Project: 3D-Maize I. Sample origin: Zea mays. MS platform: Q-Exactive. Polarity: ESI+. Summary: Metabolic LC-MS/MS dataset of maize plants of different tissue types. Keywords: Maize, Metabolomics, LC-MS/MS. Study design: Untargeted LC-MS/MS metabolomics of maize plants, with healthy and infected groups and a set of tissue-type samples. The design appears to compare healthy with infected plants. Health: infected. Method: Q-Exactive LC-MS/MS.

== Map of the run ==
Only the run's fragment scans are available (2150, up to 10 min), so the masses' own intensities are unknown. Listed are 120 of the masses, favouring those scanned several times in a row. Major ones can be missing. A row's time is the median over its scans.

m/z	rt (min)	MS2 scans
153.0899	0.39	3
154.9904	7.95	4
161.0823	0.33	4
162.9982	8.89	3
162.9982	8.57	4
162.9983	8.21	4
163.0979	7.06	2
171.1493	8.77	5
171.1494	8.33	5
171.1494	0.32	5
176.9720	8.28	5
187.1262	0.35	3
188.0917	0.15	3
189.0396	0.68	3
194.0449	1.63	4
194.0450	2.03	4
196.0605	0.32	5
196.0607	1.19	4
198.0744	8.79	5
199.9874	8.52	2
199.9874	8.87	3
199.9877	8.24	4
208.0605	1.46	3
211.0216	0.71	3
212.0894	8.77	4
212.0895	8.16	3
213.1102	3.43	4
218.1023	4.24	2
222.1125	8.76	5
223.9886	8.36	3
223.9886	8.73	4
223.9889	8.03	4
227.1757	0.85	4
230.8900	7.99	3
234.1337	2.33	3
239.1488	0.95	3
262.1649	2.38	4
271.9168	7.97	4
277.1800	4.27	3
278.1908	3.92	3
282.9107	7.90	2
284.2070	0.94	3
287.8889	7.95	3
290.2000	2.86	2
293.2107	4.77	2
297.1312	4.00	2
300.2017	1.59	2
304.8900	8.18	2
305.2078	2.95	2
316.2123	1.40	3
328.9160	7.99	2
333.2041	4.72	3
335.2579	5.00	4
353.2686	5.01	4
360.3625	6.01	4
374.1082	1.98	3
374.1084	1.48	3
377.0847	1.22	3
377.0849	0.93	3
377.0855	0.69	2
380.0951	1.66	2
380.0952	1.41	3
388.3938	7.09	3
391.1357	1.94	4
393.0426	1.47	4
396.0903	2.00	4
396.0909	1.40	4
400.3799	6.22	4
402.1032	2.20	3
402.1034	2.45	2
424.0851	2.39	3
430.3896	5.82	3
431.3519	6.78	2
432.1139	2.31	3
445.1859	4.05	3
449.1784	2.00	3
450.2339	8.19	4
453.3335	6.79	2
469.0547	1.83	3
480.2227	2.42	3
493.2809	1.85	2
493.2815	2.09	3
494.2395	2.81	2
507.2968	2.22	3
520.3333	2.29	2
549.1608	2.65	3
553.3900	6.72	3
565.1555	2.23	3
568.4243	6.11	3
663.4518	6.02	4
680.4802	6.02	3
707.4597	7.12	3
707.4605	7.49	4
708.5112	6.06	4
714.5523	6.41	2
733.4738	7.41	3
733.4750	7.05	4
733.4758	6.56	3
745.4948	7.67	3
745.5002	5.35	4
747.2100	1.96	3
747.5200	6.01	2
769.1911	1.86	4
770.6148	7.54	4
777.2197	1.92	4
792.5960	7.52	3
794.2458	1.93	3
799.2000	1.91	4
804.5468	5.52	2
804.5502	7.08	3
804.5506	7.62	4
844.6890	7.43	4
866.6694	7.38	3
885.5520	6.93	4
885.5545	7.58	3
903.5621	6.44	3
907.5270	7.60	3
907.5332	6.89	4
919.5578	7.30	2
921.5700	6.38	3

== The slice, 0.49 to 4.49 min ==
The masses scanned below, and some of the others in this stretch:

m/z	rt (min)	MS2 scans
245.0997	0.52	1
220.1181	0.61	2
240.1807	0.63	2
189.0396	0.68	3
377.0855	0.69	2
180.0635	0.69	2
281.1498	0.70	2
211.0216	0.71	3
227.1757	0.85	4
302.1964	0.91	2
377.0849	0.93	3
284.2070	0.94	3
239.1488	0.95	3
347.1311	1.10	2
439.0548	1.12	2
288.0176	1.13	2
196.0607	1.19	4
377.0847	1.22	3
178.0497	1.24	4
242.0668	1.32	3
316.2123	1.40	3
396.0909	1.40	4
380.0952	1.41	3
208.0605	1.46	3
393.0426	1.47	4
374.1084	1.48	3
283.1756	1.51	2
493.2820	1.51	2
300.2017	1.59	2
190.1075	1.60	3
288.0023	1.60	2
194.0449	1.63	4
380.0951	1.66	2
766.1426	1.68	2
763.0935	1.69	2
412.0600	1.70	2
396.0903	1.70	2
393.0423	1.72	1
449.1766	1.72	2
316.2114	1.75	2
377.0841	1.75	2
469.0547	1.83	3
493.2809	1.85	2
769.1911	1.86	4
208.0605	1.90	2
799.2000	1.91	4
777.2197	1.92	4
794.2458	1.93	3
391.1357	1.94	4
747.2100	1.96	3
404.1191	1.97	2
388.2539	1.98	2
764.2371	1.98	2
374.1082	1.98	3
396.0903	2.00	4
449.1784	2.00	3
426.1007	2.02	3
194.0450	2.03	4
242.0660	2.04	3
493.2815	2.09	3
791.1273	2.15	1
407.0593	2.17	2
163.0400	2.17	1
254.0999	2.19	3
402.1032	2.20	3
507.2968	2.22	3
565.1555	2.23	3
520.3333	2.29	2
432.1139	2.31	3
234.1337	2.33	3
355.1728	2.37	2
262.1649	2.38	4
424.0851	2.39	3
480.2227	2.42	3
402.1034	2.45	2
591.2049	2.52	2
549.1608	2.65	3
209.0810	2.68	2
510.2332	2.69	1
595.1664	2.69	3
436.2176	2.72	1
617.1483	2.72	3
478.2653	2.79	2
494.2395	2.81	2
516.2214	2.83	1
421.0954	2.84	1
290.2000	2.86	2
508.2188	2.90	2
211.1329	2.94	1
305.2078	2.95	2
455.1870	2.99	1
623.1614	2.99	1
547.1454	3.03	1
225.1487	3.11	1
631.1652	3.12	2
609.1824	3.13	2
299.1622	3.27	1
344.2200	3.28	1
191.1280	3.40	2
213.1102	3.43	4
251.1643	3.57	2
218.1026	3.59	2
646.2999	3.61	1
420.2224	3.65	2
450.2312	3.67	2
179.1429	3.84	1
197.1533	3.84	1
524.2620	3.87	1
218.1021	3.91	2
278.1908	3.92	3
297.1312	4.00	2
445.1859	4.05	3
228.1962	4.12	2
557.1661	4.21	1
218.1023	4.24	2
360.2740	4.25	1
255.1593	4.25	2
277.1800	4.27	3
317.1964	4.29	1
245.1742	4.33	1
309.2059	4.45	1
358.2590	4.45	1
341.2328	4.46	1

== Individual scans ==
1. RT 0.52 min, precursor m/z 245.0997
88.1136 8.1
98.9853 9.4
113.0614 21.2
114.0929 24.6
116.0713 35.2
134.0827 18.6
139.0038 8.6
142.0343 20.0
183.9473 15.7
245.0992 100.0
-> Small ions: 116.0713 C5H10NO2+.

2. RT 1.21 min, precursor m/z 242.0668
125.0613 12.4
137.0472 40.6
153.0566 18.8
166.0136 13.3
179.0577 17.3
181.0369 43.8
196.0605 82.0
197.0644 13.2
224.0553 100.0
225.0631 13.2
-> Likely formula C10H11NO6 ([M+H]+, ion C10H12NO6+).
Possible structures for C10H11NO6 [M+H]+ (probability): 2,4-Dihydroxy-7,8-dimethoxy-2H-1,4-benzoxazin-3(4H)-one, COc1ccc2c(c1OC)OC(O)C(=O)N2O 0.15; 2,4-Dihydroxy-6,7-dimethoxy-2H-1,4-benzoxazin-3(4H)-one, COc1cc2c(cc1OC)N(O)C(=O)C(O)O2 0.08; COc1cc(CC(=O)O)c([N+](=O)[O-])cc1OC 0.04; something else 0.73
Peaks: 137.0472: C7H7NO2+•; 166.0136: C7H4NO4+; 179.0577: C9H9NO3+•; 181.0369: C8H7NO4+•; 196.0605: C9H10NO4+; 224.0553: C10H10NO5+; 225.0631: C10H11NO5+•

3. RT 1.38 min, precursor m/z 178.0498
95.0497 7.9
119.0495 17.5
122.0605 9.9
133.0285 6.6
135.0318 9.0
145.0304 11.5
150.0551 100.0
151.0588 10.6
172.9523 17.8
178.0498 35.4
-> Ion formula C9H8NO3+; adduct and structure open.
Possible structures (probability): 5-Methoxyisatin, COc1ccc2c(c1)C(=O)C(=O)N2 as [M+H]+ 0.10; 2-Hydroxy-7-methoxy-2H-1,4-benzoxazin-3(4H)-one, COc1ccc2c(c1)OC(O)C(=O)N2 as [M+H-H2O]+ 0.03; something else 0.87
Peaks: 95.0497: C6H7O+; 119.0495: C8H7O+; 122.0605: C7H8NO+; 133.0285: C8H5O2+; 150.0551: C8H8NO2+; 178.0498: C9H8NO3+ (precursor)

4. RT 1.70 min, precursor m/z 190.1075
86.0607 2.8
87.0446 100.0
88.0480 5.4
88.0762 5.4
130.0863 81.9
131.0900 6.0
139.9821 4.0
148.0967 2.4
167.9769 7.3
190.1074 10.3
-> Ion formula C8H16NO4+; adduct and structure open. Likely class: Carboxylic acids and derivatives.
Peaks: 87.0446: C4H7O2+; 88.0762: C4H10NO+; 130.0863: C6H12NO2+; 190.1074: C8H16NO4+ (precursor)

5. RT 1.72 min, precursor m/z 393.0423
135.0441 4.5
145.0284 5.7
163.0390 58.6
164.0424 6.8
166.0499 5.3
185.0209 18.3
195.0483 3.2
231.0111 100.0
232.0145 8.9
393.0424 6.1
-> Tentatively 2-O-Caffeoylhydroxycitric acid, O=C(O)CC(O)(C(=O)O)C(OC(=O)C=Cc1ccc(O)c(O)c1)C(=O)O (C15H14O11, [M+Na]+).
Possible structures for C15H14O11 [M+Na]+ (probability): 2-O-Caffeoylhydroxycitric acid, O=C(O)CC(O)(C(=O)O)C(OC(=O)C=Cc1ccc(O)c(O)c1)C(=O)O 0.58; something else 0.42
Peaks: 135.0441: C8H7O2+; 145.0284: C9H5O2+; 163.0390: C9H7O3+; 185.0209: C9H6NaO3+; 231.0111: C6H8NaO8+; 393.0424: C15H14NaO11+ (precursor)

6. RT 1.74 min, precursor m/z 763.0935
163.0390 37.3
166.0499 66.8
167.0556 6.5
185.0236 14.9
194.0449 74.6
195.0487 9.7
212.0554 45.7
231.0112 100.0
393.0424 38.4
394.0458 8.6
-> Appears at about the same time as scan 5, and together they fit one molecule, C15H14O11, as [M+Na]+ there and [2M+Na]+ here. That would make the ion C30H28NaO22+.
Peaks: 163.0390: C9H7O3+; 231.0112: C6H8NaO8+

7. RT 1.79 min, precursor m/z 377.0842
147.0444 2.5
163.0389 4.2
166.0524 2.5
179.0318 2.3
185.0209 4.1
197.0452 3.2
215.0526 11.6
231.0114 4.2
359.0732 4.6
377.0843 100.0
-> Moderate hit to Chlorogenic Acid, O=C(C=Cc1ccc(O)c(O)c1)OC1CC(O)(C(=O)O)CC(O)C1O; C16H18O9 as [M+Na]+. The formula is firmer than the structure. Ambiguous: Cryptochlorogenic acid (O=C(C=Cc1ccc(O)c(O)c1)OC1C(O)CC(O)(C(=O)O)CC1O) fits too.
Peaks: 163.0389: C9H7O3+; 179.0318: C7H8NaO4+; 185.0209: C9H6NaO3+; 197.0452: C9H9O5+; 215.0526: C7H12NaO6+; 359.0732: C16H16NaO8+; 377.0843: C16H18NaO9+ (precursor)

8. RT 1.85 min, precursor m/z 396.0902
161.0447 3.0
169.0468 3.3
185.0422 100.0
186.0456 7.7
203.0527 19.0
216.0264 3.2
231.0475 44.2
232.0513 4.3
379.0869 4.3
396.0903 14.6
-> Likely DIMBOA + O-Hex, COc1ccc2c(c1)OC(OC1OC(CO)C(O)C(O)C1O)C(=O)N2O or a close isomer (C15H19NO10, [M+Na]+).
Peaks: 185.0422: C6H10NaO5+; 203.0527: C6H12NaO6+; 231.0475: C7H12NaO7+; 396.0903: C15H19NNaO10+ (precursor)

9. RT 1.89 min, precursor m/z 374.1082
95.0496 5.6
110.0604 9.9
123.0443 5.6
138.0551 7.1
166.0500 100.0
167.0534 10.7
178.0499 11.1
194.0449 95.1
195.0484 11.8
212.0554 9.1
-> Comes out with scan 8, and the two masses fit one molecule, C15H19NO10, as [M+Na]+ there and [M+H]+ here. [M+H]+ of C15H19NO10. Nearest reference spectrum DIMBOA + O-Hex, OCC1OC(OC2Oc3cc(OC)ccc3N(O)C2=O)C(O)C(O)C1O; the fit is partial, so an isomer is as likely.
Peaks: 95.0496: C6H7O+; 110.0604: C6H8NO+; 138.0551: C7H8NO2+; 166.0500: C8H8NO3+; 178.0499: C9H8NO3+; 194.0449: C9H8NO4+; 212.0554: C9H10NO5+

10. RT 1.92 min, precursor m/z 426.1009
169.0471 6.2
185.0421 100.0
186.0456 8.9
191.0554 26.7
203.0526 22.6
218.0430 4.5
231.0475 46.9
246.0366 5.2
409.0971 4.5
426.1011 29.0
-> Likely formula C16H21NO11 ([M+Na]+, ion C16H21NNaO11+).
Possible structures for C16H21NO11 [M+Na]+ (probability): COc1ccc2c(c1OC)OC(OC1OC(CO)C(O)C(O)C1O)C(=O)N2O 0.46; COc1ccc2c(c1)OC(O)(C1(O)C(O)OC(CO)C(O)C1O)C(=O)N2OC 0.05; COc1cc2c(cc1OC)N(O)C(=O)C(OC1OC(CO)C(O)C(O)C1O)O2 (in silico) 0.04; COc1c(CO)ccc2c1OC(OC1OC(CO)C(O)C(O)C1O)C(=O)N2O 0.04; something else 0.41
Peaks: 169.0471: C6H10NaO4+; 185.0421: C6H10NaO5+; 191.0554: C7H11O6+; 203.0526: C6H12NaO6+; 218.0430: C9H9NNaO4+; 231.0475: C7H12NaO7+; 426.1011: C16H21NNaO11+ (precursor)

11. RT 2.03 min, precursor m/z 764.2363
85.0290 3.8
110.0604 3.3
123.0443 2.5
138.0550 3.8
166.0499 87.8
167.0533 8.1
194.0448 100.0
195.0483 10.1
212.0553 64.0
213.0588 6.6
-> Likely DIMBOA + O-Hex, COc1ccc2c(c1)OC(OC1OC(CO)C(O)C(O)C1O)C(=O)N2O or a close isomer (C15H19NO10, [2M+NH4]+). Another ion of the same compound would help confirm this.
Peaks: 166.0499: C8H8NO3+; 194.0448: C9H8NO4+; 212.0553: C9H10NO5+

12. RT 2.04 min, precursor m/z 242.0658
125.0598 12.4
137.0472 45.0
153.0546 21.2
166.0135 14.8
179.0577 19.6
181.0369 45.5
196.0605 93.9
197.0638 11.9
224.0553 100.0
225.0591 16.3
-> Ion formula C10H12NO6+; adduct and structure open.
Peaks: 125.0598: C7H9O2+; 137.0472: C7H7NO2+•; 153.0546: C8H9O3+; 166.0135: C7H4NO4+; 179.0577: C9H9NO3+•; 181.0369: C8H7NO4+•; 196.0605: C9H10NO4+; 224.0553: C10H10NO5+

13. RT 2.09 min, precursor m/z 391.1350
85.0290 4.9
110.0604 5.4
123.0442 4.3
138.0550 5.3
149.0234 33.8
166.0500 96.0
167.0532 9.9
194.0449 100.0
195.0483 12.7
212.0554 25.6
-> This mass peaks at the same time as that of scan 8, and together they fit one molecule, C15H19NO10, as [M+Na]+ there and [M+NH4]+ here. [M+NH4]+ of C15H19NO10: DIMBOA + O-Hex, COc1ccc2c(c1)OC(OC1OC(CO)C(O)C(O)C1O)C(=O)N2O, or an isomer much like it. Likely class: Organooxygen compounds.
Peaks: 85.0290: C4H5O2+; 110.0604: C6H8NO+; 123.0442: C7H7O2+; 138.0550: C7H8NO2+; 149.0234: C8H5O3+; 166.0500: C8H8NO3+; 194.0449: C9H8NO4+; 212.0554: C9H10NO5+

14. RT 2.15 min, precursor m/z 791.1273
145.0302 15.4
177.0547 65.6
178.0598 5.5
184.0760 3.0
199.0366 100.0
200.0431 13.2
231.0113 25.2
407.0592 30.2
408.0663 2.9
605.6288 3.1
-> Ion formula probably C32H32NaO22+.
Peaks: 177.0547: C10H9O3+; 199.0366: C10H8NaO3+; 231.0113: C6H8NaO8+; 407.0592: C16H16NaO11+

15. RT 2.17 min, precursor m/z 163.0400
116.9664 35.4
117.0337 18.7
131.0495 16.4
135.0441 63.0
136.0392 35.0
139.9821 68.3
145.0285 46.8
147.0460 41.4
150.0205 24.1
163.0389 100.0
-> Ion formula probably C9H7O3+.

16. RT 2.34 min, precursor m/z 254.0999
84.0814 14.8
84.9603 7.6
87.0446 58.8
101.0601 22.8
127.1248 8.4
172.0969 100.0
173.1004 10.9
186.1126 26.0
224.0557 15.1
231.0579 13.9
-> Likely formula C10H17NO5 ([M+Na]+, ion C10H17NNaO5+). Likely class: Carboxylic acids and derivatives. Another ion of the same compound would help confirm this.
Peaks: 84.0814: C5H10N+; 87.0446: C4H7O2+; 101.0601: C5H9O2+; 172.0969: C8H14NO3+; 186.1126: C9H16NO3+

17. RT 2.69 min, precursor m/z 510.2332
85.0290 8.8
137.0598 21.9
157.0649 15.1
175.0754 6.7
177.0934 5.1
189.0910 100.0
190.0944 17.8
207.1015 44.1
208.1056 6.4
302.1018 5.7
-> Likely formula C25H32O10 ([M+NH4]+, ion C25H36NO10+).
Possible structures for C25H32O10 [M+NH4]+ (probability): COc1cc(C2c3cc(O)ccc3CC(CO)C2COC2OC(CO)C(O)C(O)C2O)ccc1O 0.06; Schizandriside, COc1cc(C2c3cc(O)c(OC)cc3CC(CO)C2COC2OCC(O)C(O)C2O)ccc1O 0.04; something else 0.90
Peaks: 85.0290: C4H5O2+; 137.0598: C8H9O2+; 157.0649: C11H9O+; 175.0754: C11H11O2+; 189.0910: C12H13O2+; 207.1015: C12H15O3+; 302.1018: C16H16NO5+

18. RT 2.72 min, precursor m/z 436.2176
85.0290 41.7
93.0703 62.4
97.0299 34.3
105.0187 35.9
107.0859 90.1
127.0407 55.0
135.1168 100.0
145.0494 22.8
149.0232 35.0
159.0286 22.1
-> Likely formula C19H30O10 ([M+NH4]+, ion C19H34NO10+).
Possible structures for C19H30O10 [M+NH4]+ (probability): CC(C)C1=CC(OC2OC(COC(=O)CC(=O)O)C(O)C(O)C2O)C(C)(O)CC1 0.11; CC(C)C1=C(OC2OC(COC(=O)CC(=O)O)C(O)C(O)C2O)CC(C)(O)CC1 0.04; something else 0.85
Peaks: 85.0290: C4H5O2+; 93.0703: C7H9+; 105.0187: C3H5O4+; 107.0859: C8H11+; 135.1168: C10H15+; 145.0494: C6H9O4+; 149.0232: C8H5O3+; 159.0286: C6H7O5+

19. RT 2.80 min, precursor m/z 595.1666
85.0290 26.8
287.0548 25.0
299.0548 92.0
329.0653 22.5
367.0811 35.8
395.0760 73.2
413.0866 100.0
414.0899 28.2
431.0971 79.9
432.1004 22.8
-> Ion formula C27H31O15+; adduct and structure open.
Peaks: 85.0290: C4H5O2+; 287.0548: C15H11O6+; 299.0548: C16H11O6+; 329.0653: C17H13O7+; 367.0811: C20H15O7+; 413.0866: C21H17O9+; 431.0971: C21H19O10+

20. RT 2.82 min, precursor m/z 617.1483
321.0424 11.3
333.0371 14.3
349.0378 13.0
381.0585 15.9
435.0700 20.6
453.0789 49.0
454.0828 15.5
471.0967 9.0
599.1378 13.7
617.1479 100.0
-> Likely 2''-O-rhamnosylisoorietin, CC1OC(OC2C(c3c(O)cc4oc(-c5ccc(O)c(O)c5)cc(=O)c4c3O)OC(CO)C(O)C2O)C(O)C(O)C1O or a close isomer (C27H30O15, [M+Na]+).
Possible structures for C27H30O15 [M+Na]+ (probability): 2''-O-rhamnosylisoorietin, CC1OC(OC2C(c3c(O)cc4oc(-c5ccc(O)c(O)c5)cc(=O)c4c3O)OC(CO)C(O)C2O)C(O)C(O)C1O 0.32; Orientin 2''-O-rhamnoside, CC1OC(OC2C(c3c(O)cc(O)c4c(=O)cc(-c5ccc(O)c(O)c5)oc34)OC(CO)C(O)C2O)C(O)C(O)C1O 0.04; something else 0.64
Peaks: 321.0424: C9H14NaO11+; 333.0371: C17H10NaO6+; 349.0378: C10H14NaO12+; 381.0585: C18H14NaO8+; 435.0700: C21H16NaO9+; 453.0789: C21H18NaO10+; 599.1378: C27H28NaO14+; 617.1479: C27H30NaO15+ (precursor)

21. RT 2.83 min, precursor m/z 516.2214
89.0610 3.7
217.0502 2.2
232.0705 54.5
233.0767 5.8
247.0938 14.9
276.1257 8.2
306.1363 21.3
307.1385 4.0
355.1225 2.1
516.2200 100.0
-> Ion formula C25H35NNaO9+; adduct and structure open. Another ion of the same compound would help confirm this.
Peaks: 232.0705: C11H13NaO4+•; 247.0938: C12H16NaO4+; 516.2200: C25H35NNaO9+ (precursor)

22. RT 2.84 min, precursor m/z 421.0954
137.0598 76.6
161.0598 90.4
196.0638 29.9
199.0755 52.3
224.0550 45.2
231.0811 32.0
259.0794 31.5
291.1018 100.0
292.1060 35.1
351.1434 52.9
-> Ion formula probably C20H21O8S+.
Peaks: 137.0598: C8H9O2+; 161.0598: C10H9O2+; 199.0755: C13H11O2+; 231.0811: C17H11O+; 259.0794: C15H15O2S+; 291.1018: C19H15O3+

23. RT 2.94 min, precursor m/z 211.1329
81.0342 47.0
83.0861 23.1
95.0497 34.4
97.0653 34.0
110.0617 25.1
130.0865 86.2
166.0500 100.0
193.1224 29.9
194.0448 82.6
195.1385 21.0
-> Ion formula C12H19O3+; adduct and structure open. A better scan would help confirm this. Some main peaks are unassigned, so the spectrum may be mixed.

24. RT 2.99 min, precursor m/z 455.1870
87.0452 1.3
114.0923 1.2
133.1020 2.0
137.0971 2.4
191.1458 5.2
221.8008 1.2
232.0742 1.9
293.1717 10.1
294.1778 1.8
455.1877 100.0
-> Ion formula probably C20H32NaO10+. Another ion of the same compound would help confirm this.
Peaks: 87.0452: C4H7O2+; 133.1020: C10H13+; 137.0971: C9H13O+; 232.0742: C13H12O4+•; 293.1717: C15H26NaO4+; 455.1877: C20H32NaO10+ (precursor)

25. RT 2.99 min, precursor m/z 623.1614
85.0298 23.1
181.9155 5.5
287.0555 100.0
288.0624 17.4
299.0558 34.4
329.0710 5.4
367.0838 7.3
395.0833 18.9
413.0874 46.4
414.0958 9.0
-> Likely formula C28H30O16 ([M+H]+, ion C28H31O16+). Likely class: Flavonoids.
Peaks: 287.0555: C15H11O6+; 288.0624: C15H12O6+•; 299.0558: C16H11O6+; 329.0710: C10H17O12+; 367.0838: C20H15O7+; 395.0833: C14H19O13+; 413.0874: C21H17O9+

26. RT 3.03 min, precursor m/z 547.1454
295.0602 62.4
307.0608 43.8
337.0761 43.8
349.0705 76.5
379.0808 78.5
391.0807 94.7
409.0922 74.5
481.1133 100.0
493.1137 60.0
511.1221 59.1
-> Ion formula C26H27O13+; adduct and structure open. Likely class: Flavonoids.
Peaks: 295.0602: C17H11O5+; 307.0608: C18H11O5+; 337.0761: C12H17O11+; 349.0705: C20H13O6+; 379.0808: C21H15O7+; 409.0922: C22H17O8+; 481.1133: C25H21O10+; 493.1137: C26H21O10+

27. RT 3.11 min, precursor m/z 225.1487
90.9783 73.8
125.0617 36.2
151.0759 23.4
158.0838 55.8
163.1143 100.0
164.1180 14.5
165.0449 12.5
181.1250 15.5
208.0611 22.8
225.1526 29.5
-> Ion formula C13H21O3+; adduct and structure open. A better scan would help confirm this. Some main peaks are unassigned, so the spectrum may be mixed.

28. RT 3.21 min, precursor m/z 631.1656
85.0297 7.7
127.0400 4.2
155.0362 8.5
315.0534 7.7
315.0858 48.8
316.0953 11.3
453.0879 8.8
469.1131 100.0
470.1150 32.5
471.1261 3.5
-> Likely formula C28H32O15 ([M+Na]+, ion C28H32NaO15+). Another ion of the same compound would help confirm this.
Peaks: 127.0400: C6H7O3+; 315.0534: C7H16NaO12+; 316.0953: C17H16O6+•

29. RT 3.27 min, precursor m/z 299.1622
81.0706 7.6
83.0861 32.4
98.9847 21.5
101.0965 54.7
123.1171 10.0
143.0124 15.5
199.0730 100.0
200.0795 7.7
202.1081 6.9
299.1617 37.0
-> [M+H]+ of C12H27O6P. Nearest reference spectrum Bis(2-butoxyethyl) hydrogen phosphate, CCCCOCCOP(=O)(O)OCCOCCCC; the fit is partial, so an isomer is as likely.
Peaks: 83.0861: C6H11+; 98.9847: H4O4P+; 101.0965: C6H13O+; 199.0730: C6H16O5P+; 299.1617: C12H28O6P+ (precursor)

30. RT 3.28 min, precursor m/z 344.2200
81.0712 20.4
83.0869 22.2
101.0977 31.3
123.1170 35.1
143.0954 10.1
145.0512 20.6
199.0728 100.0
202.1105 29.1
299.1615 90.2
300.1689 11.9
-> Small ions: 145.0512 C7H5N4+, 123.1170 C9H15+.

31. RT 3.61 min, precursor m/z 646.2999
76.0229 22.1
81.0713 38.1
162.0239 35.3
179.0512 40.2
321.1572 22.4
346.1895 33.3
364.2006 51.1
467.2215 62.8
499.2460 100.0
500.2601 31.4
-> No confident match or formula.

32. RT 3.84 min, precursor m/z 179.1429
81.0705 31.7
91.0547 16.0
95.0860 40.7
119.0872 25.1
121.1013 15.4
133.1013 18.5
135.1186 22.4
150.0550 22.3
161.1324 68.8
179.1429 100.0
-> Ion formula C12H19O+; adduct and structure open. A better scan would help confirm this.
Possible structures for C12H18O [M+H]+ (probability): 2-(2-methyl-5-prop-1-en-2-ylcyclohex-2-en-1-yl)acetaldehyde, C=C(C)C1CC=C(C)C(CC=O)C1 0.09; 3-(4-prop-1-en-2-ylcyclohexen-1-yl)propanal, C=C(C)C1CC=C(CCC=O)CC1 0.08; 8a-ethenyl-1,3,4,4a,5,6,7,8-octahydronaphthalen-2-one, C=CC12CCCCC1CCC(=O)C2 0.04; something else 0.79
Peaks: 81.0705: C6H9+; 91.0547: C7H7+; 95.0860: C7H11+; 121.1013: C9H13+; 133.1013: C10H13+; 161.1324: C12H17+; 179.1429: C12H19O+ (precursor)

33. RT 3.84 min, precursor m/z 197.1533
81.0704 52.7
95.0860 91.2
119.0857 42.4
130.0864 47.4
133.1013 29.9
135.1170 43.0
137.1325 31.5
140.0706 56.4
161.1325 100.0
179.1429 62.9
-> Ion formula C12H21O2+; adduct and structure open.
Peaks: 81.0704: C6H9+; 95.0860: C7H11+; 119.0857: C9H11+; 133.1013: C10H13+; 135.1170: C10H15+; 137.1325: C10H17+; 161.1325: C12H17+; 179.1429: C12H19O+

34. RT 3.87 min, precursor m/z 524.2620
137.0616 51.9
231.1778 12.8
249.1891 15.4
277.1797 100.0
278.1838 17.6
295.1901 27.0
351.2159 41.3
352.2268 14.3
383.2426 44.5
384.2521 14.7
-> Losses from the precursor: C2H8NO4P to 383.2426.

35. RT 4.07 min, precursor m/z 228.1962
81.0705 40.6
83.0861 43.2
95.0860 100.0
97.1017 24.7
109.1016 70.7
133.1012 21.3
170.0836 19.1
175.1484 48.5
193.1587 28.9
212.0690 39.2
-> Ion formula C13H26NO2+; adduct and structure open. Likely class: Fatty Acyls.
Peaks: 81.0705: C6H9+; 83.0861: C6H11+; 95.0860: C7H11+; 97.1017: C7H13+; 109.1016: C8H13+; 133.1012: C10H13+; 175.1484: C13H19+; 193.1587: C13H21O+

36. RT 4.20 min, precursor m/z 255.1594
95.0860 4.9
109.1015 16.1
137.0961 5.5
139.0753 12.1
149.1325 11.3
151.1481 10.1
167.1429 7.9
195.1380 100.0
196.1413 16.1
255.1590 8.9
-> Ion formula C14H23O4+; adduct and structure open.
Peaks: 95.0860: C7H11+; 109.1015: C8H13+; 137.0961: C9H13O+; 139.0753: C8H11O2+; 149.1325: C11H17+; 151.1481: C11H19+; 167.1429: C11H19O+; 195.1380: C12H19O2+; 255.1590: C14H23O4+ (precursor)

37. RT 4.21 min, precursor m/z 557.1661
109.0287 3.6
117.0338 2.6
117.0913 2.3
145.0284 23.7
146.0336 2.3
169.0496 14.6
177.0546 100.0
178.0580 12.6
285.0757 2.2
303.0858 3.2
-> Ion formula C28H29O12+; adduct and structure open.
Peaks: 145.0284: C9H5O2+; 169.0496: C8H9O4+; 177.0546: C10H9O3+

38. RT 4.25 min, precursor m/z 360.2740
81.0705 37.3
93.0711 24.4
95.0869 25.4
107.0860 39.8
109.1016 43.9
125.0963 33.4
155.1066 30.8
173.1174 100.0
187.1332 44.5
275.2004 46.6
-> Likely formula C19H34O5 ([M+NH4]+, ion C19H38NO5+).
Peaks: 81.0705: C6H9+; 107.0860: C8H11+; 109.1016: C8H13+; 125.0963: C8H13O+; 155.1066: C9H15O2+; 173.1174: C9H17O3+; 187.1332: C10H19O3+; 275.2004: C18H27O2+

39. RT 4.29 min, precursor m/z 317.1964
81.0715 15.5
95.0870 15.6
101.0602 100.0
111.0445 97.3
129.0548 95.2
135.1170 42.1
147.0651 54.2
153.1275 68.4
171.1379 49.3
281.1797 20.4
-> Likely formula C16H28O6 ([M+H]+, ion C16H29O6+).
Peaks: 101.0602: C5H9O2+; 111.0445: C6H7O2+; 129.0548: C6H9O3+; 135.1170: C10H15+; 147.0651: C6H11O4+; 153.1275: C10H17O+; 171.1379: C10H19O2+

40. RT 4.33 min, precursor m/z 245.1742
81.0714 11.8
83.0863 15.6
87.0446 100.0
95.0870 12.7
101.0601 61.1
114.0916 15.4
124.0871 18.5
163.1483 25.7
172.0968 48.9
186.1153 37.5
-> Ion formula C13H25O4+; adduct and structure open. Another ion of the same compound would help confirm this.
Peaks: 83.0863: C6H11+; 87.0446: C4H7O2+; 101.0601: C5H9O2+; 163.1483: C12H19+

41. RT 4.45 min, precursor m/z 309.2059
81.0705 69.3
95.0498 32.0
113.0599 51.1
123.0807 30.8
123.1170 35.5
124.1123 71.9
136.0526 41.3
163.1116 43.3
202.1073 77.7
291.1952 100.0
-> Ion formula C18H29O4+; adduct and structure open.
Peaks: 81.0705: C6H9+; 95.0498: C6H7O+; 113.0599: C6H9O2+; 123.0807: C8H11O+; 123.1170: C9H15+; 136.0526: C8H8O2+•; 163.1116: C11H15O+; 291.1952: C18H27O3+

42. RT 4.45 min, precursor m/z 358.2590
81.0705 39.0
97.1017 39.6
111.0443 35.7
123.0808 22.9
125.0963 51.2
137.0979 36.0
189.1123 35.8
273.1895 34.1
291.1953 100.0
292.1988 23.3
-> Likely formula C19H32O5 ([M+NH4]+, ion C19H36NO5+).
Peaks: 81.0705: C6H9+; 97.1017: C7H13+; 111.0443: C6H7O2+; 123.0808: C8H11O+; 125.0963: C8H13O+; 189.1123: C9H17O4+; 291.1953: C18H27O3+

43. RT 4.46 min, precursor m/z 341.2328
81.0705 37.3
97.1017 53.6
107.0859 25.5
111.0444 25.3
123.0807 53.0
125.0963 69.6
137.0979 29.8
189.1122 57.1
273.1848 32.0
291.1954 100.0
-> Appears at about the same time as scan 42, and together they fit one molecule, C19H32O5, as [M+NH4]+ there and [M+H]+ here. So this ion is probably C19H33O5+.
Peaks: 81.0705: C6H9+; 97.1017: C7H13+; 107.0859: C8H11+; 111.0444: C6H7O2+; 123.0807: C8H11O+; 125.0963: C8H13O+; 189.1122: C9H17O4+; 273.1848: C18H25O2+; 291.1954: C18H27O3+

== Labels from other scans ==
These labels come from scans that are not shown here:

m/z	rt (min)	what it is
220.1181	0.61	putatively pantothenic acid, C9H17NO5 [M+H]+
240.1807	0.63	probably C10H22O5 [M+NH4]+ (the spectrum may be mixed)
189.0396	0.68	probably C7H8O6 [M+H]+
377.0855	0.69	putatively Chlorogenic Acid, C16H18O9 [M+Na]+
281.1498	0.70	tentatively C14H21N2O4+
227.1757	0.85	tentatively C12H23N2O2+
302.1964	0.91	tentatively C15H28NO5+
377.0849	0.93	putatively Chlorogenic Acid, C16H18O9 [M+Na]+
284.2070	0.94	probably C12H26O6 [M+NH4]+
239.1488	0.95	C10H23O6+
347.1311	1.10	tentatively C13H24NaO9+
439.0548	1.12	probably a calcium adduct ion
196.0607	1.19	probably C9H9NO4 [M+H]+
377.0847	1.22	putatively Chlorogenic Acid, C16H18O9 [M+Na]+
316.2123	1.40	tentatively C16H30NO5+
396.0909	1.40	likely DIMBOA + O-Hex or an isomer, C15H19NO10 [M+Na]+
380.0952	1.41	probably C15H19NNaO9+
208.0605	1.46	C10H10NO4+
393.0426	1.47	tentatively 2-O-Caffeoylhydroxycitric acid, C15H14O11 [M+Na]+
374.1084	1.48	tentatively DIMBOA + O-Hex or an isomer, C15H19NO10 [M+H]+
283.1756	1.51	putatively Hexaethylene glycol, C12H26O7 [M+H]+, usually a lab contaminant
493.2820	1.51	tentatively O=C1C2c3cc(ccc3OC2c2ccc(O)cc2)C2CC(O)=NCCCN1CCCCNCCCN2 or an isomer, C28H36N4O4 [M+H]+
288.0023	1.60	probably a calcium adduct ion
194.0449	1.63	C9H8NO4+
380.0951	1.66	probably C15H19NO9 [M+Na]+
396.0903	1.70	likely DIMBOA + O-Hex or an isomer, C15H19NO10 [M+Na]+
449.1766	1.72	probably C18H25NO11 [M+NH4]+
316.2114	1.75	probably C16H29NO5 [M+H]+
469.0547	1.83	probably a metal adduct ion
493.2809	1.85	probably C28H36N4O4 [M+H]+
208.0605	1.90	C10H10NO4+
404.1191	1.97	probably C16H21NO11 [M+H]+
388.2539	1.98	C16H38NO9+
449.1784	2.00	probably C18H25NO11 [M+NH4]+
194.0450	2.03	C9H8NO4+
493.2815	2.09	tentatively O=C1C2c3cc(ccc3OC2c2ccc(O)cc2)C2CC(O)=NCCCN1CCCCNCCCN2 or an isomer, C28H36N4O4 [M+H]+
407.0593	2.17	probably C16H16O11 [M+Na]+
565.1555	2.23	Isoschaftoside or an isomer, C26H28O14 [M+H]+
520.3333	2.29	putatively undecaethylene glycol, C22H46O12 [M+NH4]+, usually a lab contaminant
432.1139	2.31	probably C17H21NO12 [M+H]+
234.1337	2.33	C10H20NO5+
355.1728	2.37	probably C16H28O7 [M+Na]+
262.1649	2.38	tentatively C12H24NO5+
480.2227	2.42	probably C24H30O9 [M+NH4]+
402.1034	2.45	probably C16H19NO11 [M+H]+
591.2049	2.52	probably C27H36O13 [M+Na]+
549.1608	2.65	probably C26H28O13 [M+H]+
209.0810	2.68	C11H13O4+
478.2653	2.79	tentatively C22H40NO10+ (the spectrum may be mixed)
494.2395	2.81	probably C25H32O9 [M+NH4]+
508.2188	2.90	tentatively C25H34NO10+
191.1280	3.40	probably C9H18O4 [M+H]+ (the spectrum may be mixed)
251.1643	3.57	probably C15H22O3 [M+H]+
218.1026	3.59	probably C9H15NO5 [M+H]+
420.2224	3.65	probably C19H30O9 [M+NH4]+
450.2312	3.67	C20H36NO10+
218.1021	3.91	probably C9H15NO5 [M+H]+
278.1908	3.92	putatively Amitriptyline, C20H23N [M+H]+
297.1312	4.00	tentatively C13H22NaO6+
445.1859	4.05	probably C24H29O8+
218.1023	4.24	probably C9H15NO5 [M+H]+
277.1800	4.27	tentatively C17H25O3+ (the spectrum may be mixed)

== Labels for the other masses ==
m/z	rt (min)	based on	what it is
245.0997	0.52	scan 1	unlabelled
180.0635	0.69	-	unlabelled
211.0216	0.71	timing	probably [M+Na]+ of the molecule that gives 189.0396 (C7H8O6)
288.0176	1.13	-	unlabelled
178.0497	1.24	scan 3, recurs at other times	C9H8NO3+ (perhaps background, or a peak's tail)
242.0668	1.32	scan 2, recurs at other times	probably C10H11NO6 [M+H]+ (perhaps background, or a peak's tail)
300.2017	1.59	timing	probably [M+NH4]+ of the molecule that gives 283.1756 (putatively Hexaethylene glycol), usually a lab contaminant
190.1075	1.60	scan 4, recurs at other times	C8H16NO4+ (perhaps background, or a peak's tail)
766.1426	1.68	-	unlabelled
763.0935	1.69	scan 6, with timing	probably [2M+Na]+ of the molecule that gives 393.0423 (tentatively 2-O-Caffeoylhydroxycitric acid)
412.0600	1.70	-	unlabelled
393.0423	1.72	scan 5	tentatively 2-O-Caffeoylhydroxycitric acid, C15H14O11 [M+Na]+
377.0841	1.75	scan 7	tentatively Chlorogenic Acid or an isomer, C16H18O9 [M+Na]+
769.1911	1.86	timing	probably [2M+Na]+ of the molecule that gives 391.1357 (DIMBOA + O-Hex or an isomer)
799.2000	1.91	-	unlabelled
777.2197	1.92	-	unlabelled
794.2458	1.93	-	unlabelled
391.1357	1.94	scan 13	DIMBOA + O-Hex or an isomer, C15H19NO10 [M+NH4]+
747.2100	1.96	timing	probably [2M+H]+ of the molecule that gives 391.1357 (DIMBOA + O-Hex or an isomer)
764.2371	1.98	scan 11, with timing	probably [2M+NH4]+ of the molecule that gives 391.1357 (DIMBOA + O-Hex or an isomer)
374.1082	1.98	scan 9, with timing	probably [M+H]+ of the molecule that gives 391.1357 (DIMBOA + O-Hex or an isomer)
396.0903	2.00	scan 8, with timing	probably [M+Na]+ of the molecule that gives 391.1357 (DIMBOA + O-Hex or an isomer)
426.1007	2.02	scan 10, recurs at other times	probably C16H21NO11 [M+Na]+ (perhaps background, or a peak's tail)
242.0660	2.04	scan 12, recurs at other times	C10H12NO6+ (perhaps background, or a peak's tail)
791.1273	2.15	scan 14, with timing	probably [2M+Na]+ of the molecule that gives 407.0593 (C16H16O11)
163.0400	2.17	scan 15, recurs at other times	tentatively C9H7O3+ (perhaps background, or a peak's tail)
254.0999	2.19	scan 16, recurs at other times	probably C10H17NO5 [M+Na]+ (perhaps background, or a peak's tail)
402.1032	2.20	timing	probably [M+NH4]+ of the molecule that gives 407.0593 (C16H16O11)
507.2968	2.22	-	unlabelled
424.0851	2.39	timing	probably [M+Na]+ of the molecule that gives 402.1034 (C16H19NO11)
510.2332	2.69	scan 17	probably C25H32O10 [M+NH4]+
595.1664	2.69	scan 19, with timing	probably [M+H]+ of the molecule that gives 617.1483 (likely 2''-O-rhamnosylisoorietin or an isomer)
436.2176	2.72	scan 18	probably C19H30O10 [M+NH4]+
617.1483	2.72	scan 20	likely 2''-O-rhamnosylisoorietin or an isomer, C27H30O15 [M+Na]+
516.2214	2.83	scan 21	probably C25H35NNaO9+
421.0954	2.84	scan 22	tentatively C20H21O8S+
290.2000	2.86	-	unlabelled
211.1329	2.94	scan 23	probably C12H19O3+ (the spectrum may be mixed)
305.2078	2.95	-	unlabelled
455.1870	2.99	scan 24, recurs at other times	tentatively C20H32NaO10+ (perhaps background, or a peak's tail)
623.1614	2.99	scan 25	probably C28H30O16 [M+H]+
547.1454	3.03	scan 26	C26H27O13+
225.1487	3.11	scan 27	probably C13H21O3+ (the spectrum may be mixed)
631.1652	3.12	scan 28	probably C28H32O15 [M+Na]+
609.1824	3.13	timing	probably [M+H]+ of the molecule that gives 631.1652 (C28H32O15)
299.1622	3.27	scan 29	tentatively Bis(2-butoxyethyl) hydrogen phosphate or an isomer, C12H27O6P [M+H]+, usually a lab contaminant
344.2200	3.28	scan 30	unlabelled
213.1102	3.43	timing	probably [M+Na]+ of the molecule that gives 191.1280 (C9H18O4)
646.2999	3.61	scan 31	unlabelled
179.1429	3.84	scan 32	probably C12H19O+
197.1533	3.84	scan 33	C12H21O2+
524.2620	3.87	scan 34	unlabelled
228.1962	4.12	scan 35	C13H26NO2+
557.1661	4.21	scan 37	C28H29O12+
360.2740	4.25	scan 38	probably C19H34O5 [M+NH4]+
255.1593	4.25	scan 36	C14H23O4+
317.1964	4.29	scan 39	probably C16H28O6 [M+H]+
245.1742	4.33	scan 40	probably C13H25O4+
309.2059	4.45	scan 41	C18H29O4+
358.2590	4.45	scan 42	probably C19H32O5 [M+NH4]+
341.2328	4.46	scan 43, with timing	probably [M+H]+ of the molecule that gives 358.2590 (C19H32O5)

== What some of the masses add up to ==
- At 0.68 min, 2 masses probably come from one molecule, C7H8O6: 189.0396 [M+H]+ and 211.0216 [M+Na]+.
- At 1.51 min, 2 masses probably come from one molecule, putatively Hexaethylene glycol (C12H26O7), usually a lab contaminant: 283.1756 [M+H]+ and 300.2017 [M+NH4]+.
- At 1.72 min, 2 masses probably come from one molecule, tentatively 2-O-Caffeoylhydroxycitric acid (C15H14O11): 393.0423 [M+Na]+ and 763.0935 [2M+Na]+.
- At 1.94 min, 6 masses probably come from one molecule, DIMBOA + O-Hex or an isomer (C15H19NO10): 391.1357 [M+NH4]+, 374.1082 [M+H]+, 396.0903 [M+Na]+, 747.2100 [2M+H]+, 769.1911 [2M+Na]+ and 764.2371 [2M+NH4]+.
- At 2.17 min, 3 masses probably come from one molecule, C16H16O11: 407.0593 [M+Na]+, 402.1032 [M+NH4]+ and 791.1273 [2M+Na]+.
- At 2.45 min, 2 masses probably come from one molecule, C16H19NO11: 402.1034 [M+H]+ and 424.0851 [M+Na]+.
- At 2.72 min, 2 masses probably come from one molecule, likely 2''-O-rhamnosylisoorietin or an isomer (C27H30O15): 617.1483 [M+Na]+ and 595.1664 [M+H]+.
- At 3.12 min, 2 masses probably come from one molecule, C28H32O15: 631.1652 [M+Na]+ and 609.1824 [M+H]+.
- At 3.40 min, 2 masses probably come from one molecule, C9H18O4: 191.1280 [M+H]+ and 213.1102 [M+Na]+.
- At 4.45 min, 2 masses probably come from one molecule, C19H32O5: 358.2590 [M+NH4]+ and 341.2328 [M+H]+.